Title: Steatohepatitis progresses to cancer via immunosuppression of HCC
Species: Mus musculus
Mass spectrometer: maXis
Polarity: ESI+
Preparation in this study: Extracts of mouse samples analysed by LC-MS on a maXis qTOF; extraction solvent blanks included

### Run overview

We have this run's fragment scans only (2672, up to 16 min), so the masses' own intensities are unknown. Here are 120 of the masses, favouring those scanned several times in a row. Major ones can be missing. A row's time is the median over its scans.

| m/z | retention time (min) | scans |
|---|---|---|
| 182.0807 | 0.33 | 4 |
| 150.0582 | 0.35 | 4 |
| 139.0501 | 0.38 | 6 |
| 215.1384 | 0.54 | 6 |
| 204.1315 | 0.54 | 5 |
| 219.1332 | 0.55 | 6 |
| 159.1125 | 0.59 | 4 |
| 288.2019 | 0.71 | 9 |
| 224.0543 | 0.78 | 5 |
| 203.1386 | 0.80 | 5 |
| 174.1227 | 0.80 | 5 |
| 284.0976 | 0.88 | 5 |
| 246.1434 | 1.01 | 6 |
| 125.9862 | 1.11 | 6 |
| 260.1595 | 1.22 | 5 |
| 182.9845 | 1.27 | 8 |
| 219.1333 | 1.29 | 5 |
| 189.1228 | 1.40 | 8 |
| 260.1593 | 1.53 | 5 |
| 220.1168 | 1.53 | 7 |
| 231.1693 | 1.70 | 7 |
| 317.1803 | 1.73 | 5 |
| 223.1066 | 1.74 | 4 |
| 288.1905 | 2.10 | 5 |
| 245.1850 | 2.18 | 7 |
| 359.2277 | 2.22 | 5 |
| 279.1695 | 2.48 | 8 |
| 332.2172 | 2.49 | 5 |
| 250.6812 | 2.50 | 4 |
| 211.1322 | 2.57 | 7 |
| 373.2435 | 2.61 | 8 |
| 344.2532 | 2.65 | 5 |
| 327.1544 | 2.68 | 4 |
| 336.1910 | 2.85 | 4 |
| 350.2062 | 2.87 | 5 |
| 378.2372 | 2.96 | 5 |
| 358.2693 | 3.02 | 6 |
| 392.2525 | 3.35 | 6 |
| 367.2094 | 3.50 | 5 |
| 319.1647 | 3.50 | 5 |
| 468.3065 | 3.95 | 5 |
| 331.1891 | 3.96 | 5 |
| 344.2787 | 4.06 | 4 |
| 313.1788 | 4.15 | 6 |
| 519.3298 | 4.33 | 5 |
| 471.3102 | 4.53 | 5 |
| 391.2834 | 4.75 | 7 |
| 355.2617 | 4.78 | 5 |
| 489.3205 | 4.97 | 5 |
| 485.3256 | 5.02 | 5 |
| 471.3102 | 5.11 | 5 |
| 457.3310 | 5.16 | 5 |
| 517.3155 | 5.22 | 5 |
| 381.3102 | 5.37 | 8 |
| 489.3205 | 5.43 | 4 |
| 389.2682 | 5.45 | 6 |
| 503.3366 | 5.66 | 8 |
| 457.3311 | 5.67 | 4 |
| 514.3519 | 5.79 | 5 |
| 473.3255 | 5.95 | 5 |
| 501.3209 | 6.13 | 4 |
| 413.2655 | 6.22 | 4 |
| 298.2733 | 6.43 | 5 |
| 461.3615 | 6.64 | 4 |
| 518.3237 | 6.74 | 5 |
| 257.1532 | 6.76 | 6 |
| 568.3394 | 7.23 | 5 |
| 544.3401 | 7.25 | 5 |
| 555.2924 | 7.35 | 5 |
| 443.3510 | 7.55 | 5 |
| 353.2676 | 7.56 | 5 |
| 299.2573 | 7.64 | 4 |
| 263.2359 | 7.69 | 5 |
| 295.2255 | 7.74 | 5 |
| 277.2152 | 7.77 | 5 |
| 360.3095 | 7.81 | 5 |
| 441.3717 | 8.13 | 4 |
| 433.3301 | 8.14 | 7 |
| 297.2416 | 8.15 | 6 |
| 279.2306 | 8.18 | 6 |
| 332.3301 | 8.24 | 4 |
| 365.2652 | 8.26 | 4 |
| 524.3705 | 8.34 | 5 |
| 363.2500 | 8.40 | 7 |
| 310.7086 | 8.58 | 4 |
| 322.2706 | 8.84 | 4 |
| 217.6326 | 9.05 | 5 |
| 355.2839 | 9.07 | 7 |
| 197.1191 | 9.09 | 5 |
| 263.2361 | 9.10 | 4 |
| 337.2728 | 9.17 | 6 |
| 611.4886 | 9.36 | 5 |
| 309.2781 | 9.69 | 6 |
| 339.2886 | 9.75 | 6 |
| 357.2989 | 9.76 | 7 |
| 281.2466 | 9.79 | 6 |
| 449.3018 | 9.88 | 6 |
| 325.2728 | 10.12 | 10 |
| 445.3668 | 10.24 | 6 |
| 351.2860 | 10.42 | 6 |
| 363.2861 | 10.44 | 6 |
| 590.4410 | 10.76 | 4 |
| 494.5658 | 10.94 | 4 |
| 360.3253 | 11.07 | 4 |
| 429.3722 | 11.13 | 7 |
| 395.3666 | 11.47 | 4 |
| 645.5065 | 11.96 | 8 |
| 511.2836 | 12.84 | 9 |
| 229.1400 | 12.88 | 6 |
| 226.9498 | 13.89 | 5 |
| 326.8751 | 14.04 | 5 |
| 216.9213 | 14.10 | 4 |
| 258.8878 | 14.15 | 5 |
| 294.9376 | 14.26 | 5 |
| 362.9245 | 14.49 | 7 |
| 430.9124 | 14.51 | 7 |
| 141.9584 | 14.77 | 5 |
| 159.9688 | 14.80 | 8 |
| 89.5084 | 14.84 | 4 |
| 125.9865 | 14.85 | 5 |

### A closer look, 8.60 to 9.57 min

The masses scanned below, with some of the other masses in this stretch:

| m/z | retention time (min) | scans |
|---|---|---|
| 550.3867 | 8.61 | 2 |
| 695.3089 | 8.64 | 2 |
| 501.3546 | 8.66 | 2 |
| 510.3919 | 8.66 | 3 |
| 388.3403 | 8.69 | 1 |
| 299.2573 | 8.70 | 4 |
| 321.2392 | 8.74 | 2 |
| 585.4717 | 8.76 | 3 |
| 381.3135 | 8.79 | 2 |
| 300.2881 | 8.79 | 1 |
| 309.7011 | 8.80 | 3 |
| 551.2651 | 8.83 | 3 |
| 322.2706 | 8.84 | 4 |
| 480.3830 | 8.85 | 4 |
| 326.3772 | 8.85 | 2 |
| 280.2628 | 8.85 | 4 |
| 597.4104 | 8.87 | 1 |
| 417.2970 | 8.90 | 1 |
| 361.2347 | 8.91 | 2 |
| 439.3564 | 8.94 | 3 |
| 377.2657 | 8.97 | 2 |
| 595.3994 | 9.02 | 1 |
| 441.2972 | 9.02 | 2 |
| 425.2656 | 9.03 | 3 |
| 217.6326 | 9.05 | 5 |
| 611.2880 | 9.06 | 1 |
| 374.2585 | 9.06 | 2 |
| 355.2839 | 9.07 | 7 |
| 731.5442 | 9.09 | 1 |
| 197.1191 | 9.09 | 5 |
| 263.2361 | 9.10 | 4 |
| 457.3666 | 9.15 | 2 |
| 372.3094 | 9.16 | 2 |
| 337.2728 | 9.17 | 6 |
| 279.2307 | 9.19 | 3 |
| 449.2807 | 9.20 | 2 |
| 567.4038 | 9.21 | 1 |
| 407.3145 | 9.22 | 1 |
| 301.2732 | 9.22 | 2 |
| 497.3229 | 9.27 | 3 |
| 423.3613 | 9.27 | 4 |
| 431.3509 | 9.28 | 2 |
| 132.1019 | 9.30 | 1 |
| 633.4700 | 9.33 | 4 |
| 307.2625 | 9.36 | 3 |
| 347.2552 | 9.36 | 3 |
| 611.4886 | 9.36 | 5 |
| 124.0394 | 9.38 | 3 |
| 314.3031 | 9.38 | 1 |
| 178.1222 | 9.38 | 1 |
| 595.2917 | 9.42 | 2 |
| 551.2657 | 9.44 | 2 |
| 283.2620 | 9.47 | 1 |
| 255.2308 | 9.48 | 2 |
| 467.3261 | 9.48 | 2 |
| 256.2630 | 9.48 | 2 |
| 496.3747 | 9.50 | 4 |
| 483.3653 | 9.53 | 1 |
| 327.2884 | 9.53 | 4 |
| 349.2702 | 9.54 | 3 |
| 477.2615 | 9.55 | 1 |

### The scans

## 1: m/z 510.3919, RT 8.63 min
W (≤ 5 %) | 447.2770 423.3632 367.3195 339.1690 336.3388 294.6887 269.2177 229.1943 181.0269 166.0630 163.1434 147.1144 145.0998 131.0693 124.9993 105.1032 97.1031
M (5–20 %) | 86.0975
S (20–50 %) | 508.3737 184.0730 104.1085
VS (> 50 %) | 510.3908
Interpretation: Ion formula C26H57NO6P+; adduct and structure open.

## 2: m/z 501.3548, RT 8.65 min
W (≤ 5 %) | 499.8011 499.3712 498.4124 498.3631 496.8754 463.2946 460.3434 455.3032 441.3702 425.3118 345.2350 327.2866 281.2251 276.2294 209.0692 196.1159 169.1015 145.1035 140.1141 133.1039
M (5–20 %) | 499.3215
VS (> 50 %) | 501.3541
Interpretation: Ion formula probably C29H50NaO5+. Another ion of the same compound would help confirm this.

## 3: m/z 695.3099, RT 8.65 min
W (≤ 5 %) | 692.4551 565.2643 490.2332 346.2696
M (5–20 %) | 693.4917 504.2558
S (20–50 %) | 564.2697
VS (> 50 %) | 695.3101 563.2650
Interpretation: Likely formula C39H42N4O8 ([M+H]+, ion C39H43N4O8+). Confidence 0.74.
Peaks:
695.3101 = precursor
565.2643 = C30H37N4O7+
563.2650 = C34H35N4O4+
490.2332 = C28H32N3O5+
Candidates for C39H42N4O8 [M+H]+, with the chance of each:
0.41 C=Cc1c(C)c2cc3[nH]c(cc4nc(cc5nc(cc1[nH]2)C(C)=C5CCC(=O)OC1OC(CO)C(O)C1O)C(CCC(=O)O)=C4C)c(C)c3C=C
0.03 C=CC1=C(C)C2=CC3=NC(=CC4=NC(=CC5=NC(=CC1=N2)C(C)=C5CC)C(C)=C4CCC(=O)O)C(CCC(=O)OC1OCC(O)C(O)C1O)=C3C (in silico)
0.56 none of these

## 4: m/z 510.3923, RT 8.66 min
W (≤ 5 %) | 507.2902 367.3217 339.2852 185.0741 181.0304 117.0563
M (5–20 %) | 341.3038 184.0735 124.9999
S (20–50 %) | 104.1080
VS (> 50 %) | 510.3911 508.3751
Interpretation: Ion formula C26H57NO6P+; adduct and structure open.

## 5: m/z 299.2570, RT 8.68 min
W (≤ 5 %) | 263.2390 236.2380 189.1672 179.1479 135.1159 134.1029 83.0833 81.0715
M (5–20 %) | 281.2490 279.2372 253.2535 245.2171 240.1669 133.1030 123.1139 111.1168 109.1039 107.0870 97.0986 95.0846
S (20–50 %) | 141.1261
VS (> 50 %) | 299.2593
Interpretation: Ion formula C18H35O3+; adduct and structure open.

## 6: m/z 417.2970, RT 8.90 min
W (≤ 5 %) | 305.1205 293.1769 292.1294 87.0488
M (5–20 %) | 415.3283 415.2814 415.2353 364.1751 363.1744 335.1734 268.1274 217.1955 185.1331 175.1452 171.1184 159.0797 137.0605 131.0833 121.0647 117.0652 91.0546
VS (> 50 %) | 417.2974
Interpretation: Ion formula probably C26H41O4+.

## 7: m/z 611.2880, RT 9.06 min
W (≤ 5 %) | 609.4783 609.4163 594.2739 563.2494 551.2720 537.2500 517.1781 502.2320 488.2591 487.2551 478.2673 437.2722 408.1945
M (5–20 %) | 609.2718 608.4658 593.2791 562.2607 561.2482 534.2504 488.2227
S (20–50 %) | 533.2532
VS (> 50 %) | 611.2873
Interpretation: Ion formula probably C35H39N4O6+. This scan alone may not settle the call. Confidence 0.66.
Peaks:
611.2873 = precursor
561.2482 = C34H33N4O4+
537.2500 = C32H33N4O4+ (C3H6O2 lost)
534.2504 = C34H34N2O4+•
533.2532 = C33H33N4O3+ (C2H6O3 lost)
502.2320 = C29H32N3O5+
488.2591 = C34H34NO2+
488.2227 = C33H30NO3+
408.1945 = C28H26NO2+

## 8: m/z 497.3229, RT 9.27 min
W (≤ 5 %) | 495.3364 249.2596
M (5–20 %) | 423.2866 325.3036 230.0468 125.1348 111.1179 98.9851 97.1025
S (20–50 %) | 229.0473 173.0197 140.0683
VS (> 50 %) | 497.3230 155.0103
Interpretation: Tentatively the lipid LPG O-18:1 (C24H49O8P, [M+H]+). This scan alone may not settle the call. Confidence 0.67.
Peaks:
497.3230 = precursor
423.2866 = C21H44O6P+ (C3H6O2 lost)
229.0473 = C6H14O7P+
173.0197 = C3H10O6P+
155.0103 = C3H8O5P+

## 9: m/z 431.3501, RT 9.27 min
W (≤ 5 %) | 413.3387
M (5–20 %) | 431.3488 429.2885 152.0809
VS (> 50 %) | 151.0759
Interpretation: Likely formula C28H46O3 ([M+H]+, ion C28H47O3+). This scan alone may not settle the call. Confidence 0.79.
Peaks:
431.3488 = precursor
413.3387 = C28H45O2+ (H2O lost)
151.0759 = C9H11O2+
Candidates for C28H46O3 [M+H]+, with the chance of each:
0.07 Cc1c(O)cc2c(c1C)OC(C)(C(=O)CCC(C)CCCC(C)CCCC(C)C)CC2 (in silico)
0.04 Cc1c(O)cc2c(c1C)OC(C)(CCCC(C)CCCC(C)CCCC(C)C)CC2=O
0.89 none of these

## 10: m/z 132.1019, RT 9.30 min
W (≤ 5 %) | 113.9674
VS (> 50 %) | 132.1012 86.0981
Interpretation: Ion formula C6H14NO2+; adduct and structure open. This scan alone may not settle the call.

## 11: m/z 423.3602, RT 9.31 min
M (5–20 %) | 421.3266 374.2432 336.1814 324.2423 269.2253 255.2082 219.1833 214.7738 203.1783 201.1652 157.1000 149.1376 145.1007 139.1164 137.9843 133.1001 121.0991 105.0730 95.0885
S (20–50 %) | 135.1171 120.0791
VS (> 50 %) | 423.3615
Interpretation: Low-mass fragments fit 157.1000 C12H13+, 145.1007 C11H13+, 135.1171 C10H15+, 133.1001 C10H13+. Formula: undetermined. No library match.

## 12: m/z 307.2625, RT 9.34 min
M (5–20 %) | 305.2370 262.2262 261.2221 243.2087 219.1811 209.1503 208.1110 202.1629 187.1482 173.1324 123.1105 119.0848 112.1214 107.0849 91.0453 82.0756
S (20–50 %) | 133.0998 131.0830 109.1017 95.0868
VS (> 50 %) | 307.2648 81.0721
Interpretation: Precursor loses C2H6O to 261.2221. Low-mass fragments fit 119.0848 C9H11+, 109.1017 C8H13+, 107.0849 C8H11+. Formula: undetermined. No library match.

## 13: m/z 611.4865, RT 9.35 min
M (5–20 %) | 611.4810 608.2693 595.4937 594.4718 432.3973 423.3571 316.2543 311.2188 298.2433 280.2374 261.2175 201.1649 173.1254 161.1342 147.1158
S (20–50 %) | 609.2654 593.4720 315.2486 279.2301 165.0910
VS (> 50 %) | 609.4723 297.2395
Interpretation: Ion formula probably C36H67O7+. This scan alone may not settle the call.

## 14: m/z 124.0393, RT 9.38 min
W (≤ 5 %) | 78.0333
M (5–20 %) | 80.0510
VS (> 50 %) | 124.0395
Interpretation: Ion formula probably C6H6NO2+. This scan alone may not settle the call.

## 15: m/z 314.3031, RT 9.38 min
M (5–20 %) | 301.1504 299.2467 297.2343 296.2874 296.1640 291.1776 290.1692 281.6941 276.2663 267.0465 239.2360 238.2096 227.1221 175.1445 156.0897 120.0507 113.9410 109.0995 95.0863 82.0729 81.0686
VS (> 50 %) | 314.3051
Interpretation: Ion formula probably C19H40NO2+. This scan alone may not settle the call.

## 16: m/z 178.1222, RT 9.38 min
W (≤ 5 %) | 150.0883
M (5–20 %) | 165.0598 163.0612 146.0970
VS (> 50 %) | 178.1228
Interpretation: Ion formula probably C11H16NO+. This scan alone may not settle the call.

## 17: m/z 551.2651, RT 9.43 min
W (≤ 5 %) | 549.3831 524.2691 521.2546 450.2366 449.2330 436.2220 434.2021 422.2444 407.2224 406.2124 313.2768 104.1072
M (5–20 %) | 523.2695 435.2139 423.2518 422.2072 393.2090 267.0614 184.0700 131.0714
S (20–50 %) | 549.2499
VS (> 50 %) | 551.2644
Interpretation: Precursor loses CO to 523.2695, CH2O to 521.2546. Low-mass fragments fit 104.1072 C5H14NO+. Often a marker: 104.1072 (choline); isomers are possible. Formula: undetermined. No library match.

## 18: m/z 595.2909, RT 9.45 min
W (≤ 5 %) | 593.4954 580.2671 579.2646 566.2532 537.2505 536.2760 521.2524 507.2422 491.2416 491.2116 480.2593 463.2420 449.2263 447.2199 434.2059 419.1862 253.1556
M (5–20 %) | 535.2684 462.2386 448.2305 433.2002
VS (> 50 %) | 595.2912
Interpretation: Ion formula probably C35H39N4O5+. This scan alone may not settle the call. Confidence 0.78.
Peaks:
595.2912 = precursor
580.2671 = C34H36N4O5+•
566.2532 = C33H34N4O5+•
537.2505 = C32H33N4O4+ (C3H6O lost)
535.2684 = C33H35N4O3+ (C2H4O2 lost)
521.2524 = C32H33N4O3+ (C3H6O2 lost)
507.2422 = C33H33NO4+•
491.2416 = C31H31N4O2+
462.2386 = C27H32N3O4+
447.2199 = C31H29NO2+•
434.2059 = C25H28N3O4+
253.1556 = C13H21N2O3+

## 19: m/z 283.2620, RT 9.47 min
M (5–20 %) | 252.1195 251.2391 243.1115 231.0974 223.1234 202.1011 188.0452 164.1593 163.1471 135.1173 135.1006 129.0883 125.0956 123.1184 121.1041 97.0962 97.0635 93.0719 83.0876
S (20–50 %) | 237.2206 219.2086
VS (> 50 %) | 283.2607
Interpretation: Ion formula C18H35O2+; adduct and structure open.

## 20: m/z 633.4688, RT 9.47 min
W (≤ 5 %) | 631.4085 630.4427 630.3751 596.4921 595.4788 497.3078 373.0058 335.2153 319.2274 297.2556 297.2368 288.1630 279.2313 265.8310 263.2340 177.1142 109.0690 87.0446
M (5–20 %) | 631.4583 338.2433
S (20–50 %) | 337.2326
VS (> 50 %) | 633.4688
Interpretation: Ion formula probably C36H66NaO7+. Confidence 0.59.
Peaks:
633.4688 = precursor
337.2326 = C18H34NaO4+
319.2274 = C20H31O3+
279.2313 = C18H31O2+
263.2340 = C16H32NaO+
87.0446 = C4H7O2+

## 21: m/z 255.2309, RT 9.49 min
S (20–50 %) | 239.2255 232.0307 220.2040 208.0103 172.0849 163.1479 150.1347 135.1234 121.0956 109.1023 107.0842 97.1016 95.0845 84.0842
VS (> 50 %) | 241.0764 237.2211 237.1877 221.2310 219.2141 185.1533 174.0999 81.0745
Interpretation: Tentatively the lipid FA 16:1 (C16H30O2, [M+H]+). Much of the strong signal is not assigned to this ion.

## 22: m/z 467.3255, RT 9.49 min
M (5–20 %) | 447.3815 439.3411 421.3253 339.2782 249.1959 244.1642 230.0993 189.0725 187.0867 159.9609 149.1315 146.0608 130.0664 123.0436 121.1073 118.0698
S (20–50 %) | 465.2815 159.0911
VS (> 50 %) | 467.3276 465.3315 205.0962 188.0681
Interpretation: Ion formula C29H43N2O3+; adduct and structure open. This scan alone may not settle the call. Much of the strong signal is not assigned to this ion.

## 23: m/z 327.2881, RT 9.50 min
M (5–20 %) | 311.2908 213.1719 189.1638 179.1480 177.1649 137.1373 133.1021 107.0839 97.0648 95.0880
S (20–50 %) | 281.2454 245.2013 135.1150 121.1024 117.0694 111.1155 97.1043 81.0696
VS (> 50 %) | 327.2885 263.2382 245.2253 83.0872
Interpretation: Ion formula C20H39O3+; adduct and structure open. May be an in-source fragment.

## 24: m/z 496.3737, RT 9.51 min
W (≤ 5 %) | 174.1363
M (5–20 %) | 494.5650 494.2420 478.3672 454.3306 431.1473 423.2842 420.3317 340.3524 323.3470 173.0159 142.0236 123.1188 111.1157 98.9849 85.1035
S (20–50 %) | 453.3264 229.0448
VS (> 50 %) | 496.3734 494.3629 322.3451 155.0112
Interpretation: Ion formula probably C25H55NO6P+. This scan alone may not settle the call.

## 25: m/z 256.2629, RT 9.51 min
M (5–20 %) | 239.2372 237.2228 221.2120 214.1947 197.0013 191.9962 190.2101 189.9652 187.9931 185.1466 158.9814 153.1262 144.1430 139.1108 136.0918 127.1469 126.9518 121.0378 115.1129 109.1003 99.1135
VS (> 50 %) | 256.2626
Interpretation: Ion formula probably C16H34NO+.

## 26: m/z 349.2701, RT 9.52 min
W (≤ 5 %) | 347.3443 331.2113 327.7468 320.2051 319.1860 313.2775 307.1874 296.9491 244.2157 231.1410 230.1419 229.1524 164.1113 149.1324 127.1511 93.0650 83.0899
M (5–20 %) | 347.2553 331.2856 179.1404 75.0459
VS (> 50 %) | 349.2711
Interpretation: Ion formula probably C22H37O3+. This scan alone may not settle the call.

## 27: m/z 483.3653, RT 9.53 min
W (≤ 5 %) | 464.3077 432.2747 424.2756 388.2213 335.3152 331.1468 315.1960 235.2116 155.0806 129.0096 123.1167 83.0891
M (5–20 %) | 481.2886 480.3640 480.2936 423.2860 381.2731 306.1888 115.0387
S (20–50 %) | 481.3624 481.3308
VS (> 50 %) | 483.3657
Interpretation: Low-mass fragments fit 123.1167 C9H15+, 115.0387 C5H7O3+. Formula: undetermined. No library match.

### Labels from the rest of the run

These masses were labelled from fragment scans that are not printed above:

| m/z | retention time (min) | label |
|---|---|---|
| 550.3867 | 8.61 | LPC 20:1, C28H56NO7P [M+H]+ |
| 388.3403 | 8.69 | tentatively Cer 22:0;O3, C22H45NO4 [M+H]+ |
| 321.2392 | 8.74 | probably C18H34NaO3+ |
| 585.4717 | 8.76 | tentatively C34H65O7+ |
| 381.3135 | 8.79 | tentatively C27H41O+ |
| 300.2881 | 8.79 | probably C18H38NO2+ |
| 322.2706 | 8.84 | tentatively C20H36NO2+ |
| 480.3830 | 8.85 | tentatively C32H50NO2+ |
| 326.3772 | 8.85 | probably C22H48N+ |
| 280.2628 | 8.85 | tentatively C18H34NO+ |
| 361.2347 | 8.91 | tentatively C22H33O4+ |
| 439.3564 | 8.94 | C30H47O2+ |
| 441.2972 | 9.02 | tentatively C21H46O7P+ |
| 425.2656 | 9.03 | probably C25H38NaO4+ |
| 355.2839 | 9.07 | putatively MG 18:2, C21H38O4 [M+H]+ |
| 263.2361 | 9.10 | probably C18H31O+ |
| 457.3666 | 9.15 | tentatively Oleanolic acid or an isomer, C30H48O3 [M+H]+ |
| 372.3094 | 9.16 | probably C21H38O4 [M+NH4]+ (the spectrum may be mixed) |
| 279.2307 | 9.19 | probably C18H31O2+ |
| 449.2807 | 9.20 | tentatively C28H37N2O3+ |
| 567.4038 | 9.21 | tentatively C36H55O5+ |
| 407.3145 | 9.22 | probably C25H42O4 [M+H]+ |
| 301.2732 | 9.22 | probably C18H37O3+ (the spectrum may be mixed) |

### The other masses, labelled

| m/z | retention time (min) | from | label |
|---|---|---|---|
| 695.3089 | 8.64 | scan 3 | probably C39H42N4O8 [M+H]+ |
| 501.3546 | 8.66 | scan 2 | tentatively C29H50NaO5+ |
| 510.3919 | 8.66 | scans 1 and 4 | probably C26H57NO6P+ |
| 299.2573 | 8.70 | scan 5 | probably C18H35O3+ |
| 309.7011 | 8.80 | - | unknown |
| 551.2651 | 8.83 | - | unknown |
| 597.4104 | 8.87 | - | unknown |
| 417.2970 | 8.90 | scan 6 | tentatively C26H41O4+ |
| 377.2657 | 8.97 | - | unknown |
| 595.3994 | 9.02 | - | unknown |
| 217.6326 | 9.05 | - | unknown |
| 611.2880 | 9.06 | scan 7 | tentatively C35H39N4O6+ |
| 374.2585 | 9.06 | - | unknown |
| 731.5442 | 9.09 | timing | probably [2M+Na]+ of the molecule that gives 355.2839 (putatively MG 18:2) |
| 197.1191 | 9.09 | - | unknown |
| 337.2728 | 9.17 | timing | probably [M+H-H2O]+ of the molecule that gives 372.3094 (C21H38O4) |
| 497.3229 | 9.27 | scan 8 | tentatively LPG O-18:1, C24H49O8P [M+H]+ |
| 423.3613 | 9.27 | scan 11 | unknown |
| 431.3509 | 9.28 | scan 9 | probably C28H46O3 [M+H]+ |
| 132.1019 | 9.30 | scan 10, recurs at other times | probably C6H14NO2+ (perhaps background, or a peak's tail) |
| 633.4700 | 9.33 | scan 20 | tentatively C36H66NaO7+ |
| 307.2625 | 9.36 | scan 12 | unknown |
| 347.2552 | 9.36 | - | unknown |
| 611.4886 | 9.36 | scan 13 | tentatively C36H67O7+ |
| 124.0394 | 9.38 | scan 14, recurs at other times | tentatively C6H6NO2+ (perhaps background, or a peak's tail) |
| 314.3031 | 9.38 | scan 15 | tentatively C19H40NO2+ |
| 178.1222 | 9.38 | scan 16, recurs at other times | tentatively C11H16NO+ (perhaps background, or a peak's tail) |
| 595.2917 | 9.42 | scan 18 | tentatively C35H39N4O5+ |
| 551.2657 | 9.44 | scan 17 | unknown |
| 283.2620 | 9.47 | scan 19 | probably C18H35O2+ |
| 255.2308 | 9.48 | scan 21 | tentatively FA 16:1, C16H30O2 [M+H]+ (the spectrum may be mixed) |
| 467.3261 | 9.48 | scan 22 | probably C29H43N2O3+ (the spectrum may be mixed) |
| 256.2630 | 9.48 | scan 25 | tentatively C16H34NO+ |
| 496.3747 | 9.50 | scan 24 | tentatively C25H55NO6P+ |
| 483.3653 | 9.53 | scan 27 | unknown |
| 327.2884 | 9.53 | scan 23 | probably C20H39O3+ |
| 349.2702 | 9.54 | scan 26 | tentatively C22H37O3+ |
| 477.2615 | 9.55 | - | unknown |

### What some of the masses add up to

- At 9.07 min, 2 masses probably come from one molecule, putatively MG 18:2 (C21H38O4): 355.2839 [M+H]+ and 731.5442 [2M+Na]+.
- At 9.16 min, 2 masses probably come from one molecule, C21H38O4: 372.3094 [M+NH4]+ and 337.2728 [M+H-H2O]+.